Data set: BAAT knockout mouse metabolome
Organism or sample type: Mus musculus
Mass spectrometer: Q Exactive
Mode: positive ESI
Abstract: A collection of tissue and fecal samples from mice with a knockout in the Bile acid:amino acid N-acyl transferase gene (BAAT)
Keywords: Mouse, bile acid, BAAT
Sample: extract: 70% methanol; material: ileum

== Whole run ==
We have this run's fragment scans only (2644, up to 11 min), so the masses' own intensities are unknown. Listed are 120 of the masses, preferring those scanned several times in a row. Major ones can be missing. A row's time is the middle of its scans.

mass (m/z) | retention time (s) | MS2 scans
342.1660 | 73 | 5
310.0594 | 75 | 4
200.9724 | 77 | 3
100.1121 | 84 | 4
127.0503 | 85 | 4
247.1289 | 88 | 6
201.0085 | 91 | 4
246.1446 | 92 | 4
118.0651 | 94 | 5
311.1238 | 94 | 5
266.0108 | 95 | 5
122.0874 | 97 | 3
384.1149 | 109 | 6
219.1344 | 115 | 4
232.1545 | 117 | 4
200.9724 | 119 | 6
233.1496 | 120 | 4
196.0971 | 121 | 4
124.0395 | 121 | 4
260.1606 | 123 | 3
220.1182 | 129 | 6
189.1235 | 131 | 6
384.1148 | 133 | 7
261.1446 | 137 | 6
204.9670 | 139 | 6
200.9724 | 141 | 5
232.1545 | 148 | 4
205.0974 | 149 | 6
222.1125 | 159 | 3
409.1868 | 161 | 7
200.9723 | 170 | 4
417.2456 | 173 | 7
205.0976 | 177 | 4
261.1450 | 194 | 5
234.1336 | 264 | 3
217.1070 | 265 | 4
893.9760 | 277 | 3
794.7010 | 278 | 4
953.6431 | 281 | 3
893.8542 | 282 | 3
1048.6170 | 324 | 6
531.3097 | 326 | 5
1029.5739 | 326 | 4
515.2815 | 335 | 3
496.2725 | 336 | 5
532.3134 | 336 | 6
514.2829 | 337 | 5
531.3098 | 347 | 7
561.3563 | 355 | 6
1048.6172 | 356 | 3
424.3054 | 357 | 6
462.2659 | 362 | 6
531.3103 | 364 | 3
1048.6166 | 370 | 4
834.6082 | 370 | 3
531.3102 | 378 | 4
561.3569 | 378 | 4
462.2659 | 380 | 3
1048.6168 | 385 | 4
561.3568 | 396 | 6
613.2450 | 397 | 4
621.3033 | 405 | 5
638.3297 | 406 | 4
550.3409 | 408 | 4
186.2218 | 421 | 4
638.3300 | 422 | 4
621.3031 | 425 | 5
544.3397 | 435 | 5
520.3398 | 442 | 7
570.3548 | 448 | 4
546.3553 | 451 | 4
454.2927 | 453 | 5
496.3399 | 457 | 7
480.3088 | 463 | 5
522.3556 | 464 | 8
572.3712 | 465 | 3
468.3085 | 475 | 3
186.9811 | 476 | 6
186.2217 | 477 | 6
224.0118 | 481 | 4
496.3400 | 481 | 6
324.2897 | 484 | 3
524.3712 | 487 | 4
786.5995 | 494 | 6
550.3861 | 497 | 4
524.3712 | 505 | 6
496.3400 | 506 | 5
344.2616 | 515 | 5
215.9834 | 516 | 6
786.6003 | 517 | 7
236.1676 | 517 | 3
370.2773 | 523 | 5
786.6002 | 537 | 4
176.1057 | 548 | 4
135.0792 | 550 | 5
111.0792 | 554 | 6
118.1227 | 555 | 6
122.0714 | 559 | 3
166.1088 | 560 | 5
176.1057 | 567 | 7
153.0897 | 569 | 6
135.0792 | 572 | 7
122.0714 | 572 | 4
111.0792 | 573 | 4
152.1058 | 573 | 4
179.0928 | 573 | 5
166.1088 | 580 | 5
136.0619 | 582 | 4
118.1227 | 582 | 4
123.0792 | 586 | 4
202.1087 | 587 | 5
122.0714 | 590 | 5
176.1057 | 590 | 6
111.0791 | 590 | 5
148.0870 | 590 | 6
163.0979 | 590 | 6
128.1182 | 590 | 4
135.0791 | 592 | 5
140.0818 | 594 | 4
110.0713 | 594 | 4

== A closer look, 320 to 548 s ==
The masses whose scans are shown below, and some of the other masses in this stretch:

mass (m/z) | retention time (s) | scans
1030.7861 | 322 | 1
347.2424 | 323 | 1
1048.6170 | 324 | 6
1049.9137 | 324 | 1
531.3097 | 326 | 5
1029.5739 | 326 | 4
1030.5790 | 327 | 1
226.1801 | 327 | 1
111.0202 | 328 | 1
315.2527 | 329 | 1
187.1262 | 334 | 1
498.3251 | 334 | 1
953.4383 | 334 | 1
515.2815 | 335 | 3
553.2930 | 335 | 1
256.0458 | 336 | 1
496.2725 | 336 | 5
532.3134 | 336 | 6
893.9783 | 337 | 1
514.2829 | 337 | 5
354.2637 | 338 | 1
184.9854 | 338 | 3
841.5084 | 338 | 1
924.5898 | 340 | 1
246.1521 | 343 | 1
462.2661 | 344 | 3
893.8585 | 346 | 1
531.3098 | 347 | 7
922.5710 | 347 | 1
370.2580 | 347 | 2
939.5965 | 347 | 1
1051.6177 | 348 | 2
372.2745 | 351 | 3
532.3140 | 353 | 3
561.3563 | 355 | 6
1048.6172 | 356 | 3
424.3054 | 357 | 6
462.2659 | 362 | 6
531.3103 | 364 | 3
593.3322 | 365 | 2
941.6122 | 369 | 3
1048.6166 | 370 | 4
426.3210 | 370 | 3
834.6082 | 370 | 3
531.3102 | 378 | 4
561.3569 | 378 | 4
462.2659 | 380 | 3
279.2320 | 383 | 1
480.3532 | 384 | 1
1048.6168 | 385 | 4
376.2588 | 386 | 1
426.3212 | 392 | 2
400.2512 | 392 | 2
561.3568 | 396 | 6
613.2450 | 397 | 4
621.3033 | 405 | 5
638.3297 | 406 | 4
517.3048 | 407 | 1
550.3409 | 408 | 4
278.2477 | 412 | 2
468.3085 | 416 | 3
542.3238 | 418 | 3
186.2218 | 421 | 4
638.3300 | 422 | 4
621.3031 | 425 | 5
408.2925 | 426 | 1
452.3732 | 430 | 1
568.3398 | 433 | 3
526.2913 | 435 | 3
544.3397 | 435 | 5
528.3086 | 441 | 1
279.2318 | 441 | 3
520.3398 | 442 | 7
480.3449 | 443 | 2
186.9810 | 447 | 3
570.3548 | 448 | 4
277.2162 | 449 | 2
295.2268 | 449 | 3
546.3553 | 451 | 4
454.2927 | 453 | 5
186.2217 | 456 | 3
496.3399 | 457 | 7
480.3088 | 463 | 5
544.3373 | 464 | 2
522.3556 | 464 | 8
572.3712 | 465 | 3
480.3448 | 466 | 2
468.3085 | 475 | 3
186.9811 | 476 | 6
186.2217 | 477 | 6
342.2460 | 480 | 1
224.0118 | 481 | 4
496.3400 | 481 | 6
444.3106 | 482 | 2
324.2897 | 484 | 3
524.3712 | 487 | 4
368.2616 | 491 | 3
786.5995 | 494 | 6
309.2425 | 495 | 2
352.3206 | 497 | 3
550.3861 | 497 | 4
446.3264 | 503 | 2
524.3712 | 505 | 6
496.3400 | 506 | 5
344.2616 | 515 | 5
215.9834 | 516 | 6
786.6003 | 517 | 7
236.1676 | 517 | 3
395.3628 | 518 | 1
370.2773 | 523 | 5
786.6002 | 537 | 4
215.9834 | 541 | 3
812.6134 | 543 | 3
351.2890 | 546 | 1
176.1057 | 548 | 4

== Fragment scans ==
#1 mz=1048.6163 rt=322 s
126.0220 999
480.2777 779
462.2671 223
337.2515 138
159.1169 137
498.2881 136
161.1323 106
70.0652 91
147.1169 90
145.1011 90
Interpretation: [2M+NH4]+ of C26H45NO7S; probably Taurocholic acid, CC(CCC(=O)NCCS(=O)(=O)O)C1CCC2C3C(O)CC4CC(O)CCC4(C)C3CC(O)C12C or a near isomer. Likely class: Steroids and steroid derivatives. This ion alone may not settle the call.

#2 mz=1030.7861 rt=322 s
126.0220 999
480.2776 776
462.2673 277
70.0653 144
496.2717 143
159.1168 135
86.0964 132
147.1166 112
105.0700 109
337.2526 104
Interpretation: Fragments with one fitting formula: 159.1168 C12H15+, 147.1166 C11H15+, 105.0700 C8H9+, 86.0964 C5H12N+, 70.0653 C4H8N+.

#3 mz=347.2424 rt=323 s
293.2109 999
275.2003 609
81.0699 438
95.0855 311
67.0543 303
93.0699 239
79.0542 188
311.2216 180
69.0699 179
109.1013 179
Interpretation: Likely formula C18H34O6 ([M+H]+, ion C18H35O6+).

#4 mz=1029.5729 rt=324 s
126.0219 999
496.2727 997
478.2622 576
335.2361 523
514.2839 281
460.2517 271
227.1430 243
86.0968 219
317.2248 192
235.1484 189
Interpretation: Fragments with one fitting formula: 86.0968 C5H12N+.

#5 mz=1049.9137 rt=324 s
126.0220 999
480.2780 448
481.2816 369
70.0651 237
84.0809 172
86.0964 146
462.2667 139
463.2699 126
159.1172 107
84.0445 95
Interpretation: Fragments with one fitting formula: 159.1172 C12H15+, 86.0964 C5H12N+, 84.0809 C5H10N+, 84.0445 C4H6NO+, 70.0651 C4H8N+.

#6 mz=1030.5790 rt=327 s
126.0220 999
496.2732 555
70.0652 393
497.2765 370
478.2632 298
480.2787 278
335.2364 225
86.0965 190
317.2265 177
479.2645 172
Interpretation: Fragments with one fitting formula: 86.0965 C5H12N+, 70.0652 C4H8N+.

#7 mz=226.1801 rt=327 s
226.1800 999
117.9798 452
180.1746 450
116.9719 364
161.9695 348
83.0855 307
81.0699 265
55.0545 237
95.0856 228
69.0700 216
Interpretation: Tentative composition C13H24NO2+.
Candidates for C13H25NO3 [M+H-H2O]+, with the chance of each: 13-amino-13-oxotridecanoic acid, NC(=O)CCCCCCCCCCCC(=O)O (in silico) (0.11) | not listed (0.89)

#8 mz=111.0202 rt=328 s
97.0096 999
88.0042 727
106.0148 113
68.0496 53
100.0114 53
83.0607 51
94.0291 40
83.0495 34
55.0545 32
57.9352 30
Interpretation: No annotation.

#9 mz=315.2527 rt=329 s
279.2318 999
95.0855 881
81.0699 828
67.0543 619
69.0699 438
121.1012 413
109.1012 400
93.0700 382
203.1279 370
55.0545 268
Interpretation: A weak lead: FA 18:1;O2, C18H34O4, [M+H]+.

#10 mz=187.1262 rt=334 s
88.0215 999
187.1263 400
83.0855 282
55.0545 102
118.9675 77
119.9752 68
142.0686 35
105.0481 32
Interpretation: Likely 3-cyclohexyl-1,1-dimethylthiourea, CN(C)C(=S)NC1CCCCC1 (C9H18N2S, [M+H]+). Likely class: Thioureas.
Candidates for C9H18N2S [M+H]+, with the chance of each: 3-cyclohexyl-1,1-dimethylthiourea, CN(C)C(=S)NC1CCCCC1 (0.74) | not listed (0.26)

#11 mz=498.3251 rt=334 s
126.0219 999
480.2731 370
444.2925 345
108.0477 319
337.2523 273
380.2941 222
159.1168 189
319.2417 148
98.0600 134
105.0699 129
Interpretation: Likely formula C27H47NO5S ([M+H]+, ion C27H48NO5S+).
Candidates for C27H47NO5S [M+H]+, with the chance of each: CC(CCC(=O)NCCS(C)=O)C1CCC2C3C(O)C(O)C4CC(O)CCC4(C)C3CCC12C (in silico) (0.17) | CC(CCC(=O)NCCS(C)=O)C1CCC2C3C(O)CC4CC(O)CCC4(C)C3CC(O)C12C (0.05) | not listed (0.78)

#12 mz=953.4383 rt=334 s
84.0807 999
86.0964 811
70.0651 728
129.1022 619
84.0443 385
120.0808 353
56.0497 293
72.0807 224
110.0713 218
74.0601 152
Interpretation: Fragments with one fitting formula: 129.1022 C6H13N2O+, 86.0964 C5H12N+, 84.0807 C5H10N+, 84.0443 C4H6NO+, 70.0651 C4H8N+.

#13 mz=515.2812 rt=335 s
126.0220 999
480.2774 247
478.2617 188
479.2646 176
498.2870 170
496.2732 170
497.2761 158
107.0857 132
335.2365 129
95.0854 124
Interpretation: Fragments with one fitting formula: 107.0857 C8H11+, 95.0854 C7H11+.

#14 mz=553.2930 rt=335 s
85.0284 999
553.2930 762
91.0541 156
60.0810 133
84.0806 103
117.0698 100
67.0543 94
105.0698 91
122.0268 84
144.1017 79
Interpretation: Ion formula C26H46N2NaO7S+; adduct and structure open. This ion alone may not settle the call.

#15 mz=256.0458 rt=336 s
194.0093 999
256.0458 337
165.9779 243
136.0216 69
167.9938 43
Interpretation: Likely 2-[2-(1,3-benzothiazol-2-ylsulfanyl)ethoxy]ethanol, OCCOCCSc1nc2ccccc2s1 (C11H13NO2S2, [M+H]+). Likely class: Benzothiazoles.
Candidates for C11H13NO2S2 [M+H]+, with the chance of each: 2-[2-(1,3-benzothiazol-2-ylsulfanyl)ethoxy]ethanol, OCCOCCSc1nc2ccccc2s1 (0.79) | not listed (0.21)

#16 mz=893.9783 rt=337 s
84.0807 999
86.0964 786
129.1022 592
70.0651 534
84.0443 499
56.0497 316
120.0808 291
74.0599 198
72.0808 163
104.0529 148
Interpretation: Fragments with one fitting formula: 129.1022 C6H13N2O+, 86.0964 C5H12N+, 84.0807 C5H10N+, 84.0443 C4H6NO+, 70.0651 C4H8N+.

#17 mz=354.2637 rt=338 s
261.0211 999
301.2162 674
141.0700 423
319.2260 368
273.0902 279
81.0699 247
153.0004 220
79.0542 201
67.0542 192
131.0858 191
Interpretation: Tentative composition C20H36NO4+.
Candidates for C20H32O4 [M+NH4]+, with the chance of each: Prostaglandin F2-alpha 1,15-lactone, CCCCCC1C=CC2C(O)CC(O)C2CC=CCCCC(=O)O1 (0.15) | Prostaglandin F2-alpha 1,9-lactone, CCCCCC(O)C=CC1C(O)CC2OC(=O)CCCC=CCC21 (0.06) | Prostaglandin F2-alpha 1,11-lactone, CCCCCC(O)C=CC1C2CC(O)C1CC=CCCCC(=O)O2 (0.06) | not listed (0.73)

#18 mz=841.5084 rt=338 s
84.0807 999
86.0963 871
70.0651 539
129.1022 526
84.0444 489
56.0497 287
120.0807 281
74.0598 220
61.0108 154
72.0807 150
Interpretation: Fragments with one fitting formula: 129.1022 C6H13N2O+, 86.0963 C5H12N+, 84.0807 C5H10N+, 84.0444 C4H6NO+, 70.0651 C4H8N+.

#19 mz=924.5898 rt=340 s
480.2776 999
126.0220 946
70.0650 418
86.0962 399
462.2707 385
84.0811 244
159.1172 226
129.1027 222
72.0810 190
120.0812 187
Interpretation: Fragments with one fitting formula: 159.1172 C12H15+, 129.1027 C6H13N2O+, 86.0962 C5H12N+, 84.0811 C5H10N+, 70.0650 C4H8N+.

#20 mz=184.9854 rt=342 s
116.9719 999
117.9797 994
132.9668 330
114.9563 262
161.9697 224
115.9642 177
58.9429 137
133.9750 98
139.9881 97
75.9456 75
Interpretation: Reads as inorganic or metal-containing ion.

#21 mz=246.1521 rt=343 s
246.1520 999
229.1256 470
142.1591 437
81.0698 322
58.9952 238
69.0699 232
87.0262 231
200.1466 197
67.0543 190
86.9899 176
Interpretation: Likely 2-octyl-1,3-thiazolidine-4-carboxylic acid, CCCCCCCCC1NC(C(=O)O)CS1 (C12H23NO2S, [M+H]+). Likely class: Carboxylic acids and derivatives.
Candidates for C12H23NO2S [M+H]+, with the chance of each: 2-octyl-1,3-thiazolidine-4-carboxylic acid, CCCCCCCCC1NC(C(=O)O)CS1 (0.70) | not listed (0.30)

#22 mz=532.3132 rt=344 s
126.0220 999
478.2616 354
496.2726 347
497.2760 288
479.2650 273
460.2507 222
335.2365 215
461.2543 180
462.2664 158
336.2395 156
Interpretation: Likely formula C26H43NO7S ([M+NH4]+, ion C26H47N2O7S+). Likely class: Steroids and steroid derivatives. The selected precursor is its M+1 isotope peak.

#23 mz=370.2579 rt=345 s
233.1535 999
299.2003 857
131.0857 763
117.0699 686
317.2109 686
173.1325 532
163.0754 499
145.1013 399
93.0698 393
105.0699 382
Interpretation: Ion formula C20H36NO5+; adduct and structure open.

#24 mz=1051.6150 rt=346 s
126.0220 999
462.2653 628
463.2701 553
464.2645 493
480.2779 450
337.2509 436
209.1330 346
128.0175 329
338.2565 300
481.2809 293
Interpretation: Unknown.

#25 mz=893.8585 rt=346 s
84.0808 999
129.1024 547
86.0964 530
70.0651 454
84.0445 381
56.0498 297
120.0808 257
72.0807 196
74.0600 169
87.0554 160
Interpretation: Fragments with one fitting formula: 129.1024 C6H13N2O+, 86.0964 C5H12N+, 84.0808 C5H10N+, 84.0445 C4H6NO+, 70.0651 C4H8N+.

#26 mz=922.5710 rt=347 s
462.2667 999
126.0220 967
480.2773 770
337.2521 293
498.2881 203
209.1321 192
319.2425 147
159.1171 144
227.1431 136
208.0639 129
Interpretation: Fragments with one fitting formula: 159.1171 C12H15+.

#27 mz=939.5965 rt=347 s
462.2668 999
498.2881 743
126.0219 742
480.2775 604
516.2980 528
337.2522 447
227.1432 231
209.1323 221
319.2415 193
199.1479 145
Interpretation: Not annotated.

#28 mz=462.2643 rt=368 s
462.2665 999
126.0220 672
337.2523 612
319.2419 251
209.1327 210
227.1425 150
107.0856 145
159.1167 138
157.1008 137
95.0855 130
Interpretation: Fragments with one fitting formula: 159.1167 C12H15+, 157.1008 C12H13+, 107.0856 C8H11+, 95.0855 C7H11+.

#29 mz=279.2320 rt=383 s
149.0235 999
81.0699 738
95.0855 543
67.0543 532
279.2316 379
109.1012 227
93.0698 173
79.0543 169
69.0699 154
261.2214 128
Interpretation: Ion formula C18H31O2+; adduct and structure open. Likely class: Fatty Acyls. May be an in-source fragment.

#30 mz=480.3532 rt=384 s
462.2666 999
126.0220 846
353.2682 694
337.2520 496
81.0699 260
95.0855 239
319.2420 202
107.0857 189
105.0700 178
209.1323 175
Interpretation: Fragments with one fitting formula: 107.0857 C8H11+, 105.0700 C8H9+, 95.0855 C7H11+, 81.0699 C6H9+.

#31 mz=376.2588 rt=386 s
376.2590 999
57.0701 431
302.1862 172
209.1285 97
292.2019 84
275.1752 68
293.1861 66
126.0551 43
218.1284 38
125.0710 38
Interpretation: Likely CC(C)(C)C(=O)Nc1cc(NC(=O)C(C)(C)C)cc(NC(=O)C(C)(C)C)c1 (C21H33N3O3, [M+H]+). Likely class: Benzene and substituted derivatives.
Candidates for C21H33N3O3 [M+H]+, with the chance of each: CC(C)(C)C(=O)Nc1cc(NC(=O)C(C)(C)C)cc(NC(=O)C(C)(C)C)c1 (0.75) | not listed (0.25)

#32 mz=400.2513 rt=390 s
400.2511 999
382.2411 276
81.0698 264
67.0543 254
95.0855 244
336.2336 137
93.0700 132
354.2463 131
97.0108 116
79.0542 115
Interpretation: Ion formula C21H38NO4S+; adduct and structure open.

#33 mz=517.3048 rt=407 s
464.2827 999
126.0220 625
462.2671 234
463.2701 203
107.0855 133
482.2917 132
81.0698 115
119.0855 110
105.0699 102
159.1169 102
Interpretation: Fragments with one fitting formula: 159.1169 C12H15+, 119.0855 C9H11+, 107.0855 C8H11+, 105.0699 C8H9+, 81.0698 C6H9+.

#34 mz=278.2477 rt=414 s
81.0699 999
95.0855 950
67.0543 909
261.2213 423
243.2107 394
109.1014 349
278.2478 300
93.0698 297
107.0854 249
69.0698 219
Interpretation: Ion formula C18H32NO+; adduct and structure open.

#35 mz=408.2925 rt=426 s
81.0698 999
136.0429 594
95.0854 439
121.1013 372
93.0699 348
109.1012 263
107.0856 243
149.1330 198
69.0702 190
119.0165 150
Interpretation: Likely formula C24H41NO2S ([M+H]+, ion C24H42NO2S+). Likely class: Prenol lipids.
Candidates for C24H41NO2S [M+H]+, with the chance of each: COC(=O)C(N)CSCC=C(C)CCC=C(C)CCC=C(C)CCC=C(C)C (0.37) | COC(=O)C(CS)NCC=C(C)CCC=C(C)CCC=C(C)CCC=C(C)C (0.04) | COC(=O)C(N)CSC(C=C(C)CCC=C(C)C)CC=C(C)CCC=C(C)C (0.03) | not listed (0.56)

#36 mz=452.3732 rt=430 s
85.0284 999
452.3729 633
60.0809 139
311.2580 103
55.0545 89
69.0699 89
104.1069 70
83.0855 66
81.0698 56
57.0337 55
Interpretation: Ion formula C27H50NO4+; adduct and structure open. Likely class: Fatty Acyls.

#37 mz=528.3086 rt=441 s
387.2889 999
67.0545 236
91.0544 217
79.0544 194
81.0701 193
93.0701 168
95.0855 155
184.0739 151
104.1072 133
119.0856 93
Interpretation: Ion formula C27H47NO7P+; adduct and structure open. Likely class: Glycerophospholipids.

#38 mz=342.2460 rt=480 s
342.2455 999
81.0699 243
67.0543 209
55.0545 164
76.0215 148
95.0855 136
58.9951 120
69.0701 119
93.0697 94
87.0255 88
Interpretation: Tentative composition C19H36NO2S+.

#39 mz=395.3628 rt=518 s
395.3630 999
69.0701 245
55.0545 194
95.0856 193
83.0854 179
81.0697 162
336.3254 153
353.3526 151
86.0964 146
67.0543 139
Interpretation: Tentative composition C24H47N2O2+.

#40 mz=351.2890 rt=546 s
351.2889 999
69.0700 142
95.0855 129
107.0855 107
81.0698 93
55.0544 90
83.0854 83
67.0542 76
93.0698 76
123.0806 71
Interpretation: [M+H]+ of C22H38O3; a weak lead is 3,4-Dimethyl-5-pentyl-2-furanundecanoic acid, CCCCCc1oc(CCCCCCCCCCC(=O)O)c(C)c1C or something close to it.

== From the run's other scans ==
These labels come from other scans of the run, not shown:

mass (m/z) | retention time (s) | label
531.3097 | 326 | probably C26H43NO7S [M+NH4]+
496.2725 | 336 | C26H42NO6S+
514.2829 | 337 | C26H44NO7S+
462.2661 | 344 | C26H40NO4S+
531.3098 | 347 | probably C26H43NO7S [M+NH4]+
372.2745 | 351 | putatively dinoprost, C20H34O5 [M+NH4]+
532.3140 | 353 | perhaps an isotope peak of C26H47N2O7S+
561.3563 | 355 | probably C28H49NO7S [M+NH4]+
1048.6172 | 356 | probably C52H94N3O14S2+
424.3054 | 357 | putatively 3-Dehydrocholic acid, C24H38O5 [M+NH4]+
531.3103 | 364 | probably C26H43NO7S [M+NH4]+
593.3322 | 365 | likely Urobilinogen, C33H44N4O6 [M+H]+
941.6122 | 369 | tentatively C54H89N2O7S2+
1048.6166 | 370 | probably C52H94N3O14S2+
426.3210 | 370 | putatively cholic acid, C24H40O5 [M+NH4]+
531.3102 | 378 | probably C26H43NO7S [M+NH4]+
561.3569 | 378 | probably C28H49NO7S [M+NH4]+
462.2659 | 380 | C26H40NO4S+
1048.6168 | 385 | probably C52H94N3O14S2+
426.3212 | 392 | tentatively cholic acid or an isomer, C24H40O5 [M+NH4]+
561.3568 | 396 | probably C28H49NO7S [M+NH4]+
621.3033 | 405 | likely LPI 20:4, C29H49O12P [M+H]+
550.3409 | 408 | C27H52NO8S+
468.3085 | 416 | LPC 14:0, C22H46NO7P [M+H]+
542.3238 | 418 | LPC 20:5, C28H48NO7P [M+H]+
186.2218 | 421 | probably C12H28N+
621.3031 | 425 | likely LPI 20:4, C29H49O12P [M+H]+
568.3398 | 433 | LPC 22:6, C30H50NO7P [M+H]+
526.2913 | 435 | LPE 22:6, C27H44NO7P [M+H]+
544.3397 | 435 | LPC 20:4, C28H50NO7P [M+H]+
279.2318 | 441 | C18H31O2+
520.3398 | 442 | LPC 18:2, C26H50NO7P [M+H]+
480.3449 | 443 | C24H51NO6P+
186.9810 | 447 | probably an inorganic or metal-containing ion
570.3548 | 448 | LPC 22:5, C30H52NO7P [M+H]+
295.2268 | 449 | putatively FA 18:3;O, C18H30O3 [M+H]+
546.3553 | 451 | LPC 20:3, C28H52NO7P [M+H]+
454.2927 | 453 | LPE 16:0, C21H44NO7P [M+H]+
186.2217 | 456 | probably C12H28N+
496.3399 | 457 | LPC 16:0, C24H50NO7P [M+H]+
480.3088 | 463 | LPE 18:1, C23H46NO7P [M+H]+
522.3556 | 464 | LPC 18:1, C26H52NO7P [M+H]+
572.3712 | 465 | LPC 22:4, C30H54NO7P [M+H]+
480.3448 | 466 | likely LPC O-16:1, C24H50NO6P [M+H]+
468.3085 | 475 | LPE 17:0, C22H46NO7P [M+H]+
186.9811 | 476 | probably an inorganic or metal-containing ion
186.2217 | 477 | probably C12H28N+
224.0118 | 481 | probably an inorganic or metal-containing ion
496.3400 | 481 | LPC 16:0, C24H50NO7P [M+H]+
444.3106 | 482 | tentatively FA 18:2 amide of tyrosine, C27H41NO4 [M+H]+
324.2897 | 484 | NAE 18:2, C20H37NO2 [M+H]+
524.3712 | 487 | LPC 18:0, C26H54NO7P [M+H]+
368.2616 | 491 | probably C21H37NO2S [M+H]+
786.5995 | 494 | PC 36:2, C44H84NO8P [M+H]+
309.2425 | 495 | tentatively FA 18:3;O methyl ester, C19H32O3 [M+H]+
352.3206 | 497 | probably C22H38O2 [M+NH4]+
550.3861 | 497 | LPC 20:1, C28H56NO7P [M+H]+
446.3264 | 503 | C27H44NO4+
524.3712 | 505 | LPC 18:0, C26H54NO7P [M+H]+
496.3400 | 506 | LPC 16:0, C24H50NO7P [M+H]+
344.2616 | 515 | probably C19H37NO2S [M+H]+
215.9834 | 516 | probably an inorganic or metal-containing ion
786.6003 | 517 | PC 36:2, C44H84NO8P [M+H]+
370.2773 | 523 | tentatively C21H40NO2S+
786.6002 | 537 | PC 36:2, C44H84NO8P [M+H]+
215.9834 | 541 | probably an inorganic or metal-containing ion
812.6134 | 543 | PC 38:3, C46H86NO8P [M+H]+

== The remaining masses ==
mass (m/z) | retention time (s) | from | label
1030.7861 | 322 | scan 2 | not assigned
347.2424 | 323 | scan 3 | probably C18H34O6 [M+H]+
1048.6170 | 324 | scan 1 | likely Taurocholic acid or an isomer, C26H45NO7S [2M+NH4]+
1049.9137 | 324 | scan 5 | not assigned
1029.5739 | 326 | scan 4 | not assigned
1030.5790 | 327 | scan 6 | not assigned
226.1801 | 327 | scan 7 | tentatively C13H24NO2+
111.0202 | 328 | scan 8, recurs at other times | not assigned (perhaps background, or a peak's tail)
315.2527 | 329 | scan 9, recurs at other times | tentatively FA 18:1;O2, C18H34O4 [M+H]+ (perhaps background, or a peak's tail)
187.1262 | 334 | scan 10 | likely 3-cyclohexyl-1,1-dimethylthiourea, C9H18N2S [M+H]+
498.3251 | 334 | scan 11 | probably C27H47NO5S [M+H]+
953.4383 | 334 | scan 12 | not assigned
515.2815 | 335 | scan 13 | not assigned
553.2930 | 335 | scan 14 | probably C26H46N2NaO7S+
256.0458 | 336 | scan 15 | likely 2-[2-(1,3-benzothiazol-2-ylsulfanyl)ethoxy]ethanol, C11H13NO2S2 [M+H]+, usually a lab contaminant
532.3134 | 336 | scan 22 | perhaps an isotope peak of C26H47N2O7S+
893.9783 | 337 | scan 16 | not assigned
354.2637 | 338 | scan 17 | tentatively C20H36NO4+
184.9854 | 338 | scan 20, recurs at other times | probably an inorganic or metal-containing ion (perhaps background, or a peak's tail)
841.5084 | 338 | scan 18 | not assigned
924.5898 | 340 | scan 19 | not assigned
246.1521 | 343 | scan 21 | likely 2-octyl-1,3-thiazolidine-4-carboxylic acid, C12H23NO2S [M+H]+
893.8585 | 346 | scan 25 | not assigned
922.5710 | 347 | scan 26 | not assigned
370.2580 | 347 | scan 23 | C20H36NO5+
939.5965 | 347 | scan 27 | not assigned
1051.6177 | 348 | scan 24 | not assigned
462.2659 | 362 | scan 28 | not assigned
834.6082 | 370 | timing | probably [2M+NH4]+ of the molecule that gives 426.3210 (putatively cholic acid)
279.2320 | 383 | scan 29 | C18H31O2+
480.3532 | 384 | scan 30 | not assigned
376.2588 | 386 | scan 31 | likely CC(C)(C)C(=O)Nc1cc(NC(=O)C(C)(C)C)cc(NC(=O)C(C)(C)C)c1, C21H33N3O3 [M+H]+, usually a lab contaminant
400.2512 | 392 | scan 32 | C21H38NO4S+
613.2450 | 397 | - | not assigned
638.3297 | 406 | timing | probably [M+NH4]+ of the molecule that gives 621.3033 (likely LPI 20:4)
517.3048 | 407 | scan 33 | not assigned
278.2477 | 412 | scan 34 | C18H32NO+
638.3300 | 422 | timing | probably [M+NH4]+ of the molecule that gives 621.3031 (likely LPI 20:4)
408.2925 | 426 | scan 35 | probably C24H41NO2S [M+H]+
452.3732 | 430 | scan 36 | C27H50NO4+
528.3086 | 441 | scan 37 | C27H47NO7P+
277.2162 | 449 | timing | probably [M+H-H2O]+ of the molecule that gives 295.2268 (putatively FA 18:3;O)
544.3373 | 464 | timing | probably [M+Na]+ of the molecule that gives 522.3556 (LPC 18:1)
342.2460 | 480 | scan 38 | tentatively C19H36NO2S+
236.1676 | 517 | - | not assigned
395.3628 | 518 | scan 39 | tentatively C24H47N2O2+
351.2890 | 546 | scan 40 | tentatively 3,4-Dimethyl-5-pentyl-2-furanundecanoic acid or an isomer, C22H38O3 [M+H]+
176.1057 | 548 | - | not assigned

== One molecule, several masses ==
- At 370 s, 2 masses probably come from one molecule, putatively cholic acid (C24H40O5): 426.3210 [M+NH4]+ and 834.6082 [2M+NH4]+.
- At 405 s, 2 masses probably come from one molecule, likely LPI 20:4 (C29H49O12P): 621.3033 [M+H]+ and 638.3297 [M+NH4]+.
- At 425 s, 2 masses probably come from one molecule, likely LPI 20:4 (C29H49O12P): 621.3031 [M+H]+ and 638.3300 [M+NH4]+.
- At 449 s, 2 masses probably come from one molecule, putatively FA 18:3;O (C18H30O3): 295.2268 [M+H]+ and 277.2162 [M+H-H2O]+.
- At 464 s, 2 masses probably come from one molecule, LPC 18:1 (C26H52NO7P): 522.3556 [M+H]+ and 544.3373 [M+Na]+.